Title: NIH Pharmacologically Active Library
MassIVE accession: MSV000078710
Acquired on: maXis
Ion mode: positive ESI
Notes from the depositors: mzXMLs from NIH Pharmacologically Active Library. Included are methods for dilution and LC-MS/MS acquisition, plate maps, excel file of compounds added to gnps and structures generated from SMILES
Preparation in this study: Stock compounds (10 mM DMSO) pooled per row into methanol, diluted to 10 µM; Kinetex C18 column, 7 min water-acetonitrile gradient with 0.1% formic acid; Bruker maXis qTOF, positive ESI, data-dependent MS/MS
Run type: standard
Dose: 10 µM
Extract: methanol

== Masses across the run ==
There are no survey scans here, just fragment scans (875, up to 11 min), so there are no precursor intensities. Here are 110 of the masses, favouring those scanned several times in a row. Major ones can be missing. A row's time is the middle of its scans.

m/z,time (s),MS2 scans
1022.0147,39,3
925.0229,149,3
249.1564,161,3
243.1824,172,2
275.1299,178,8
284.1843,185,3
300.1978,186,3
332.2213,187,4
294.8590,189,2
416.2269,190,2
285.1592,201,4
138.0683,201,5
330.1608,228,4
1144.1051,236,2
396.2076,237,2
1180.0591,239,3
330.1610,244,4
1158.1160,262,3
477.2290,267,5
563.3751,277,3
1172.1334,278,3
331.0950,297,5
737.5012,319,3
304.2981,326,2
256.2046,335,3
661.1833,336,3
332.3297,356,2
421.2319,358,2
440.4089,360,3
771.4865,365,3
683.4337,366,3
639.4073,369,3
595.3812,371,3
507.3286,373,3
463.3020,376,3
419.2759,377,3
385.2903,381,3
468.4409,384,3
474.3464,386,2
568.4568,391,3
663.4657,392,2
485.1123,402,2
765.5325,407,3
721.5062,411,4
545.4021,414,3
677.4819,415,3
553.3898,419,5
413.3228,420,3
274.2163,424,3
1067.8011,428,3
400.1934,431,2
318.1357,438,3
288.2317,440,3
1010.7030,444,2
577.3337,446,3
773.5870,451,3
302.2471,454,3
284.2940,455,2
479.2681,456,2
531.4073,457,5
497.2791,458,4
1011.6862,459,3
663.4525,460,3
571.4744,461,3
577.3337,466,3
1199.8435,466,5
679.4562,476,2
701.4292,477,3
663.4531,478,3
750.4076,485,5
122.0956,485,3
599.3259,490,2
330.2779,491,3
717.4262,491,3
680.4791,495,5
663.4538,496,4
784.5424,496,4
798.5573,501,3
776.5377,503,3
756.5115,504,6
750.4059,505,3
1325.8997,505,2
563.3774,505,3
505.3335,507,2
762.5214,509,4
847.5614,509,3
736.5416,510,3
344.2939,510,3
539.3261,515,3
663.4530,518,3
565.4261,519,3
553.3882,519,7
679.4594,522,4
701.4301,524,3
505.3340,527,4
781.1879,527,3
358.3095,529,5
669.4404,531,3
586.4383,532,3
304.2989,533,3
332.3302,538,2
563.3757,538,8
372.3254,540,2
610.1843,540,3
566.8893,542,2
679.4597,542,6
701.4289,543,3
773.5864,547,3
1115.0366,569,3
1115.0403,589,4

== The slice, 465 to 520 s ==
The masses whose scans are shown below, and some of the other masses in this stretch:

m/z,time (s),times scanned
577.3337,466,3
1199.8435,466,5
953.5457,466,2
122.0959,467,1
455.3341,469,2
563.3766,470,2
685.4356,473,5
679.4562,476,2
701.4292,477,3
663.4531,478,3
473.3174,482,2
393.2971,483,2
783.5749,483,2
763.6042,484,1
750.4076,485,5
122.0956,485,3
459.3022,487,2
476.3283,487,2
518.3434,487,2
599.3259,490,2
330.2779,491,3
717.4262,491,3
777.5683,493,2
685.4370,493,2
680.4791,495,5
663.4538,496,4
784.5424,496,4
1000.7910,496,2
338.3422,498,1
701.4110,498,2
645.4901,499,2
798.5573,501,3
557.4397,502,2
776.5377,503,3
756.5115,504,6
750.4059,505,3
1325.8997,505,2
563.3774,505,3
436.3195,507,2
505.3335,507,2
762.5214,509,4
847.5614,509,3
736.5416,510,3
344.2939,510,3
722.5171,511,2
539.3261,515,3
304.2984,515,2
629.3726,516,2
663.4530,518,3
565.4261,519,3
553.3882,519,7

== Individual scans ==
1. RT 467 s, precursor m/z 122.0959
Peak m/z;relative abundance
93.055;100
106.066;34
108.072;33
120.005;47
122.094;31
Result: C8H12N+; most likely C8H11N as [M+H]+. No structure assigned. Much of the strong signal is not assigned to this ion.

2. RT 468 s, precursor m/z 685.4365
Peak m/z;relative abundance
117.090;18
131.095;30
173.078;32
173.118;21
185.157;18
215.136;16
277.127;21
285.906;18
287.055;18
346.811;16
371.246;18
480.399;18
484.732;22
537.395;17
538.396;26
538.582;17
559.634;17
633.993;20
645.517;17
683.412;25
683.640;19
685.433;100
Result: The ion is C42H63NaO4P+. Another ion of the same compound would help confirm this.

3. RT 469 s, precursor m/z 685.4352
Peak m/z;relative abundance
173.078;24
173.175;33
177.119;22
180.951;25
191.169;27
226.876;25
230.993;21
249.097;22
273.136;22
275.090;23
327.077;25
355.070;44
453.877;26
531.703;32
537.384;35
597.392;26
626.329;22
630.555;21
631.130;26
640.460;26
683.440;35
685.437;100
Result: The ion is C42H63NaO4P+. Another ion of the same compound would help confirm this. Much of the strong signal is not assigned to this ion.

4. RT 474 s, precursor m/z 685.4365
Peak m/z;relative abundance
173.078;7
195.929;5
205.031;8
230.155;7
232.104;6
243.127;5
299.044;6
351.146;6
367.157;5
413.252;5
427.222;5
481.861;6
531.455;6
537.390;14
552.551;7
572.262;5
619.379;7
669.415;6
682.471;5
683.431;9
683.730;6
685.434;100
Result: Best ion formula, uncertain: C42H63NaO4P+. Another ion of the same compound would help confirm this.

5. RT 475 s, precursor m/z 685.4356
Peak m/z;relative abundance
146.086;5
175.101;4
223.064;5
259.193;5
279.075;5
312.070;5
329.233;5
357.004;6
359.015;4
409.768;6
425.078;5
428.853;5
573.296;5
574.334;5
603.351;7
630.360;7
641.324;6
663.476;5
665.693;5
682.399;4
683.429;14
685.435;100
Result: Best ion formula, uncertain: C42H63NaO4P+. Another ion of the same compound would help confirm this.

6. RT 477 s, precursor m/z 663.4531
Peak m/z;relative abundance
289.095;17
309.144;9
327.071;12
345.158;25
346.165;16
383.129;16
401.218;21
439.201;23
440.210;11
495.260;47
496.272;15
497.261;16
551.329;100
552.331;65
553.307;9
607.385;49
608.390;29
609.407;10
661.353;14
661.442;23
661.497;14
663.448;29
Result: The ion is C42H64O4P+.
Candidates for C42H63O4P [M+H]+, with the chance of each:
  32% Tris(2,4-di-tert-butylphenyl)phosphate, CC(C)(C)c1ccc(OP(=O)(Oc2ccc(C(C)(C)C)cc2C(C)(C)C)Oc2ccc(C(C)(C)C)cc2C(C)(C)C)c(C(C)(C)C)c1
  5% tris(2,6-ditert-butylphenyl) phosphate, CC(C)(C)c1cccc(C(C)(C)C)c1OP(=O)(Oc1c(C(C)(C)C)cccc1C(C)(C)C)Oc1c(C(C)(C)C)cccc1C(C)(C)C
  63% other
Fragment ions:
  289.095 = C16H18O3P+
  345.158 = C20H26O3P+
  439.201 = C26H32O4P+
  495.260 = C30H40O4P+
  551.329 = C34H48O4P+
  607.385 = C38H56O4P+
  609.407 = C38H58O4P+
  663.448 = C42H64O4P+ precursor

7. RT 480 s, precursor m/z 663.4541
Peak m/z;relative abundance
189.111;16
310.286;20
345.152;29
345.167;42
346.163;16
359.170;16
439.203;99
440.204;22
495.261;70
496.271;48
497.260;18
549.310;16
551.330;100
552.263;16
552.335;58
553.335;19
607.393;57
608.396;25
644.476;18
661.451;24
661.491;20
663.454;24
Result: The ion is C42H64O4P+.
Candidates for C42H63O4P [M+H]+, with the chance of each:
  22% Tris(2,4-di-tert-butylphenyl)phosphate, CC(C)(C)c1ccc(OP(=O)(Oc2ccc(C(C)(C)C)cc2C(C)(C)C)Oc2ccc(C(C)(C)C)cc2C(C)(C)C)c(C(C)(C)C)c1
  4% CC(C)(C)c1cc(OP(=O)(Oc2ccc(C(C)(C)C)cc2C(C)(C)C)Oc2ccc(C(C)(C)C)cc2C(C)(C)C)cc(C(C)(C)C)c1
  4% tris(2,6-ditert-butylphenyl) phosphate, CC(C)(C)c1cccc(C(C)(C)C)c1OP(=O)(Oc1c(C(C)(C)C)cccc1C(C)(C)C)Oc1c(C(C)(C)C)cccc1C(C)(C)C
  3% tris(2,5-ditert-butylphenyl) phosphate, CC(C)(C)c1ccc(C(C)(C)C)c(OP(=O)(Oc2cc(C(C)(C)C)ccc2C(C)(C)C)Oc2cc(C(C)(C)C)ccc2C(C)(C)C)c1
  67% other
Fragment ions:
  439.203 = C26H32O4P+
  495.261 = C30H40O4P+
  549.310 = C34H46O4P+
  551.330 = C34H48O4P+
  607.393 = C38H56O4P+
  663.454 = C42H64O4P+ precursor

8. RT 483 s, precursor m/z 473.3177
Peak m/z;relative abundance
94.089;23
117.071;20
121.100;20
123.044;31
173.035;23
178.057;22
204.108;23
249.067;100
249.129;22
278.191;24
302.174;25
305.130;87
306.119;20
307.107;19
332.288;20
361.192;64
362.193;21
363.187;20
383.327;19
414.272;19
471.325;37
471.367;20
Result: The ion is C29H46O3P+. A better scan would help confirm this. Much of the strong signal is not assigned to this ion.

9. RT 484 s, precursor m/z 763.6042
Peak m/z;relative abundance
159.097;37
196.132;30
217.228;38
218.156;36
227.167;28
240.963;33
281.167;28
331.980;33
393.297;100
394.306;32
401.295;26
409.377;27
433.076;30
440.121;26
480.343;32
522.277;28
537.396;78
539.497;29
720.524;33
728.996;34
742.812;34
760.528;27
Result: Best ion formula, uncertain: C44H84NaO8+. Another ion of the same compound would help confirm this. Much of the strong signal is not assigned to this ion.

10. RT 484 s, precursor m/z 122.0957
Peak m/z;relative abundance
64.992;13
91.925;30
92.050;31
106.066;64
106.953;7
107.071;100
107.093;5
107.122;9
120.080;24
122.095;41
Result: C8H12N+; most likely C8H11N as [M+H]+. No structure assigned.
Fragment ions:
  92.050 = C6H6N+
  106.066 = C7H8N+
  122.095 = C8H12N+ precursor

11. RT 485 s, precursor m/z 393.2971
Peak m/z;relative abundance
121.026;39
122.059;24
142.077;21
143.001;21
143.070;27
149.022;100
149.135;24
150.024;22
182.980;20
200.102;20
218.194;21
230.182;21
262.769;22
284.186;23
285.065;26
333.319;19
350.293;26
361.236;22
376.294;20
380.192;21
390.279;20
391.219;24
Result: Best ion formula, uncertain: C22H42NaO4+. A better scan would help confirm this. Much of the strong signal is not assigned to this ion.

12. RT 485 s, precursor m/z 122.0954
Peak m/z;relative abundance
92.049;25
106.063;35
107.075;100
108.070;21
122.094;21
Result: The ion is C8H12N+. A better scan would help confirm this. Much of the strong signal is not assigned to this ion.

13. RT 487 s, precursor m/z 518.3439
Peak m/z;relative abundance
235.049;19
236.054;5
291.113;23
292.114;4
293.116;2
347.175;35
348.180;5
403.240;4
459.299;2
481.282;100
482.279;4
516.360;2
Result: Best ion formula, uncertain: C30H49NO4P+. Much of the strong signal is not assigned to this ion.

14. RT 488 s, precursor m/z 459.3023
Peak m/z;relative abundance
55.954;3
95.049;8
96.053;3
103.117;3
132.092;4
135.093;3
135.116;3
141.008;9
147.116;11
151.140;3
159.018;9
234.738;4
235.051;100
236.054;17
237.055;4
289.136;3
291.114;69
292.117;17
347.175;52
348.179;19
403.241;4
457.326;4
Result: C28H44O3P+; most likely C28H43O3P as [M+H]+. No structure assigned. Likely class: Benzene and substituted derivatives.
Candidates for C28H43O3P [M+H]+, with the chance of each:
  49% bis(2,4-ditert-butylphenyl) hydrogen phosphite, CC(C)(C)c1ccc(OP(O)Oc2ccc(C(C)(C)C)cc2C(C)(C)C)c(C(C)(C)C)c1
  3% bis(3,5-ditert-butylphenyl) hydrogen phosphite, CC(C)(C)c1cc(OP(O)Oc2cc(C(C)(C)C)cc(C(C)(C)C)c2)cc(C(C)(C)C)c1
  3% bis(3,4-ditert-butylphenyl) hydrogen phosphite, CC(C)(C)c1ccc(OP(O)Oc2ccc(C(C)(C)C)c(C(C)(C)C)c2)cc1C(C)(C)C
  45% other
Fragment ions:
  147.116 = C11H15+
  291.114 = C16H20O3P+
  347.175 = C20H28O3P+
  403.241 = C24H36O3P+

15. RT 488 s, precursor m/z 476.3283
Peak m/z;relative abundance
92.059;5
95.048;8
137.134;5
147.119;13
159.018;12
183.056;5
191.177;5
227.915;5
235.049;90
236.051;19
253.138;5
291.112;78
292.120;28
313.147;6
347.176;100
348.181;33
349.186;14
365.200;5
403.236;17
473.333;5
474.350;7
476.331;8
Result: Appears at about the same time as scan 14, and the two masses fit one molecule, C28H43O3P, as [M+H]+ there and [M+NH4]+ here. [M+NH4]+ of C28H43O3P; best candidate, uncertain: bis(2,4-ditert-butylphenyl) hydrogen phosphite, CC(C)(C)c1ccc(OP(O)Oc2ccc(C(C)(C)C)cc2C(C)(C)C)c(C(C)(C)C)c1. Likely class: Benzene and substituted derivatives.
Candidates for C28H43O3P [M+NH4]+, with the chance of each:
  54% bis(2,4-ditert-butylphenyl) hydrogen phosphite, CC(C)(C)c1ccc(OP(O)Oc2ccc(C(C)(C)C)cc2C(C)(C)C)c(C(C)(C)C)c1
  46% other
Fragment ions:
  137.134 = C10H17+
  191.177 = C14H23+
  235.049 = C12H12O3P+
  291.112 = C16H20O3P+
  347.176 = C20H28O3P+
  403.236 = C24H36O3P+
  476.331 = C28H47NO3P+ precursor

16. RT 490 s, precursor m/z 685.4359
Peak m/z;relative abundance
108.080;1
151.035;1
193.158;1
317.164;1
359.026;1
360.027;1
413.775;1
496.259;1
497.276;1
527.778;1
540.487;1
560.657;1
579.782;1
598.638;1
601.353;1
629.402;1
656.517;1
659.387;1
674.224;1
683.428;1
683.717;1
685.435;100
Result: Best ion formula, uncertain: C42H63NaO4P+. Another ion of the same compound would help confirm this.

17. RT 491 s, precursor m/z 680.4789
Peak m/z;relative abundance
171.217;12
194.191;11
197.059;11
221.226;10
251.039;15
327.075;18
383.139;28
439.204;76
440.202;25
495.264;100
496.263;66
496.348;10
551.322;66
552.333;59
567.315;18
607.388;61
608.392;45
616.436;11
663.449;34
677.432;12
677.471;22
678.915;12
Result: Best ion formula, uncertain: C42H67NO4P+. Likely class: Organic phosphoric acids and derivatives.
Fragment ions:
  194.191 = C13H24N+
  221.226 = C16H29+
  327.075 = C18H16O4P+
  383.139 = C22H24O4P+
  439.204 = C26H32O4P+
  440.202 = C25H31NO4P+
  495.264 = C30H40O4P+
  496.263 = C29H39NO4P+
  496.348 = C28H51NO4P+
  551.322 = C34H48O4P+
  607.388 = C38H56O4P+
  663.449 = C42H64O4P+

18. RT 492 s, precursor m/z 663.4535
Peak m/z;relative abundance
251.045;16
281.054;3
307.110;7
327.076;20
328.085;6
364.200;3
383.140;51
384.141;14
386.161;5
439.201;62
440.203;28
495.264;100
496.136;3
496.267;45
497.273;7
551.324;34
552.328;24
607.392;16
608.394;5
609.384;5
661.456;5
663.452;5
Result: [M+H]+ of C42H63O4P, probably Tris(2,4-di-tert-butylphenyl)phosphate, CC(C)(C)c1ccc(OP(=O)(Oc2ccc(C(C)(C)C)cc2C(C)(C)C)Oc2ccc(C(C)(C)C)cc2C(C)(C)C)c(C(C)(C)C)c1. Likely class: Organic phosphoric acids and derivatives.
Candidates for C42H63O4P [M+H]+, with the chance of each:
  81% Tris(2,4-di-tert-butylphenyl)phosphate, CC(C)(C)c1ccc(OP(=O)(Oc2ccc(C(C)(C)C)cc2C(C)(C)C)Oc2ccc(C(C)(C)C)cc2C(C)(C)C)c(C(C)(C)C)c1
  19% other
Fragment ions:
  251.045 = C12H12O4P+
  383.140 = C22H24O4P+
  439.201 = C26H32O4P+
  495.264 = C30H40O4P+
  551.324 = C34H48O4P+
  607.392 = C38H56O4P+
  663.452 = C42H64O4P+ precursor

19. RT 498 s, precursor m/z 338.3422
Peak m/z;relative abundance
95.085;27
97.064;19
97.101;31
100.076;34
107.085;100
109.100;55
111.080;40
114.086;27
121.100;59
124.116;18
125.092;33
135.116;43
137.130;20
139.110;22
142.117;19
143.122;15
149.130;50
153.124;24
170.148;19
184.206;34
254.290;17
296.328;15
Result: The ion is C22H44NO+.
Fragment ions:
  95.085 = C7H11+
  97.064 = C6H9O+
  97.101 = C7H13+
  100.076 = C5H10NO+
  107.085 = C8H11+
  109.100 = C8H13+
  111.080 = C7H11O+
  121.100 = C9H13+
  135.116 = C10H15+
  139.110 = C9H15O+
  184.206 = C12H26N+
  296.328 = C20H42N+

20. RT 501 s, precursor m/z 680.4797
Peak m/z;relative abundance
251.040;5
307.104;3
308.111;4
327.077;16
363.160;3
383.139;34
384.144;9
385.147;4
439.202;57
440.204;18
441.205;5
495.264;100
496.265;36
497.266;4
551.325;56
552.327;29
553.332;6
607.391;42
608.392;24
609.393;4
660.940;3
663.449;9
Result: Comes out with scan 18, and together they fit one molecule, C42H63O4P, as [M+H]+ there and [M+NH4]+ here. So this ion is probably C42H67NO4P+.
Fragment ions:
  383.139 = C22H24O4P+
  439.202 = C26H32O4P+
  495.264 = C30H40O4P+
  551.325 = C34H48O4P+
  552.327 = C33H47NO4P+
  607.391 = C38H56O4P+
  663.449 = C42H64O4P+

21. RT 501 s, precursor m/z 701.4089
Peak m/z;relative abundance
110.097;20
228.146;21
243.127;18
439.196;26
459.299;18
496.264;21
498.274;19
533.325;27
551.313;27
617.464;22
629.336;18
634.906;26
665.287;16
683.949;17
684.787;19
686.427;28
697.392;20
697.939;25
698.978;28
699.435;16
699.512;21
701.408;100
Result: Elutes with scan 18, and together they fit one molecule, C42H63O4P, as [M+H]+ there and [M+K]+ here. The ion is then C42H63KO4P+.

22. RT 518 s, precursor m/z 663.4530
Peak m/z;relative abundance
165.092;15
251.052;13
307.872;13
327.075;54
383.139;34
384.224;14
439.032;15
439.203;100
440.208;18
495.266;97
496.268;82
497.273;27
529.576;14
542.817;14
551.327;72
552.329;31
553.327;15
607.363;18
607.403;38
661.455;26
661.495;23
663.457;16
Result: The ion is C42H64O4P+.
Candidates for C42H63O4P [M+H]+, with the chance of each:
  20% Tris(2,4-di-tert-butylphenyl)phosphate, CC(C)(C)c1ccc(OP(=O)(Oc2ccc(C(C)(C)C)cc2C(C)(C)C)Oc2ccc(C(C)(C)C)cc2C(C)(C)C)c(C(C)(C)C)c1
  80% other
Fragment ions:
  327.075 = C18H16O4P+
  383.139 = C22H24O4P+
  439.203 = C26H32O4P+
  495.266 = C30H40O4P+
  551.327 = C34H48O4P+
  663.457 = C42H64O4P+ precursor

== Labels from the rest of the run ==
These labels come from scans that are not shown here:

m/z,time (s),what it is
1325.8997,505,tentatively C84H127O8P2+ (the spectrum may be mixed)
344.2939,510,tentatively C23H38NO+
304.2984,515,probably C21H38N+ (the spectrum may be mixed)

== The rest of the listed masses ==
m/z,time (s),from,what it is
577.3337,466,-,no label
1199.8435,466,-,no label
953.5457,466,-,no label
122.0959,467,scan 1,probably C8H11N [M+H]+ (the spectrum may be mixed)
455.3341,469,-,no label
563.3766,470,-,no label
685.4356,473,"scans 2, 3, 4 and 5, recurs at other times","probably C42H63NaO4P+ (perhaps background, or a peak's tail)"
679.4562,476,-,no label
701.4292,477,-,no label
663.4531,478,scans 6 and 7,C42H64O4P+
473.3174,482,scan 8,probably C29H46O3P+ (the spectrum may be mixed)
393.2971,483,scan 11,tentatively C22H42NaO4+ (the spectrum may be mixed)
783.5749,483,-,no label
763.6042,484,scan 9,tentatively C44H84NaO8+ (the spectrum may be mixed)
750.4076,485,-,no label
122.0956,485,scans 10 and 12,probably C8H11N [M+H]+
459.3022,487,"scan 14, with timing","probably [M+H]+ of the molecule that gives 476.3283 (C28H43O3P), usually a lab contaminant"
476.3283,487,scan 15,"tentatively bis(2,4-ditert-butylphenyl) hydrogen phosphite, C28H43O3P [M+NH4]+, usually a lab contaminant"
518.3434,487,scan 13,tentatively C30H49NO4P+ (the spectrum may be mixed)
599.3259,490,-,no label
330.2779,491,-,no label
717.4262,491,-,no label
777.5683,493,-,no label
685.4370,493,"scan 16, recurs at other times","tentatively C42H63NaO4P+ (perhaps background, or a peak's tail)"
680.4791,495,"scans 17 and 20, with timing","probably [M+NH4]+ of the molecule that gives 663.4538 (likely Tris(2,4-di-tert-butylphenyl)phosphate), usually a lab contaminant"
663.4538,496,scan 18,"likely Tris(2,4-di-tert-butylphenyl)phosphate, C42H63O4P [M+H]+, usually a lab contaminant"
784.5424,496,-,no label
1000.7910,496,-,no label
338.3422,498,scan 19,C22H44NO+
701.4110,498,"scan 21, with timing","probably [M+K]+ of the molecule that gives 663.4538 (likely Tris(2,4-di-tert-butylphenyl)phosphate), usually a lab contaminant"
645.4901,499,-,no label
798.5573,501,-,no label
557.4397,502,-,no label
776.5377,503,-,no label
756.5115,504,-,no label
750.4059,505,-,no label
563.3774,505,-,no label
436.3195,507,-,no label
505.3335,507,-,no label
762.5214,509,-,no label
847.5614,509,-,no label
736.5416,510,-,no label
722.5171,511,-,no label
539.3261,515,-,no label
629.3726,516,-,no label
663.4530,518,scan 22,C42H64O4P+
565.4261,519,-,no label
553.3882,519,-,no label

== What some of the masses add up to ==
- At 487 s, 2 masses probably come from one molecule, tentatively bis(2,4-ditert-butylphenyl) hydrogen phosphite (C28H43O3P), usually a lab contaminant: 476.3283 [M+NH4]+ and 459.3022 [M+H]+.
- At 496 s, 3 masses probably come from one molecule, likely Tris(2,4-di-tert-butylphenyl)phosphate (C42H63O4P), usually a lab contaminant: 663.4538 [M+H]+, 680.4791 [M+NH4]+ and 701.4110 [M+K]+.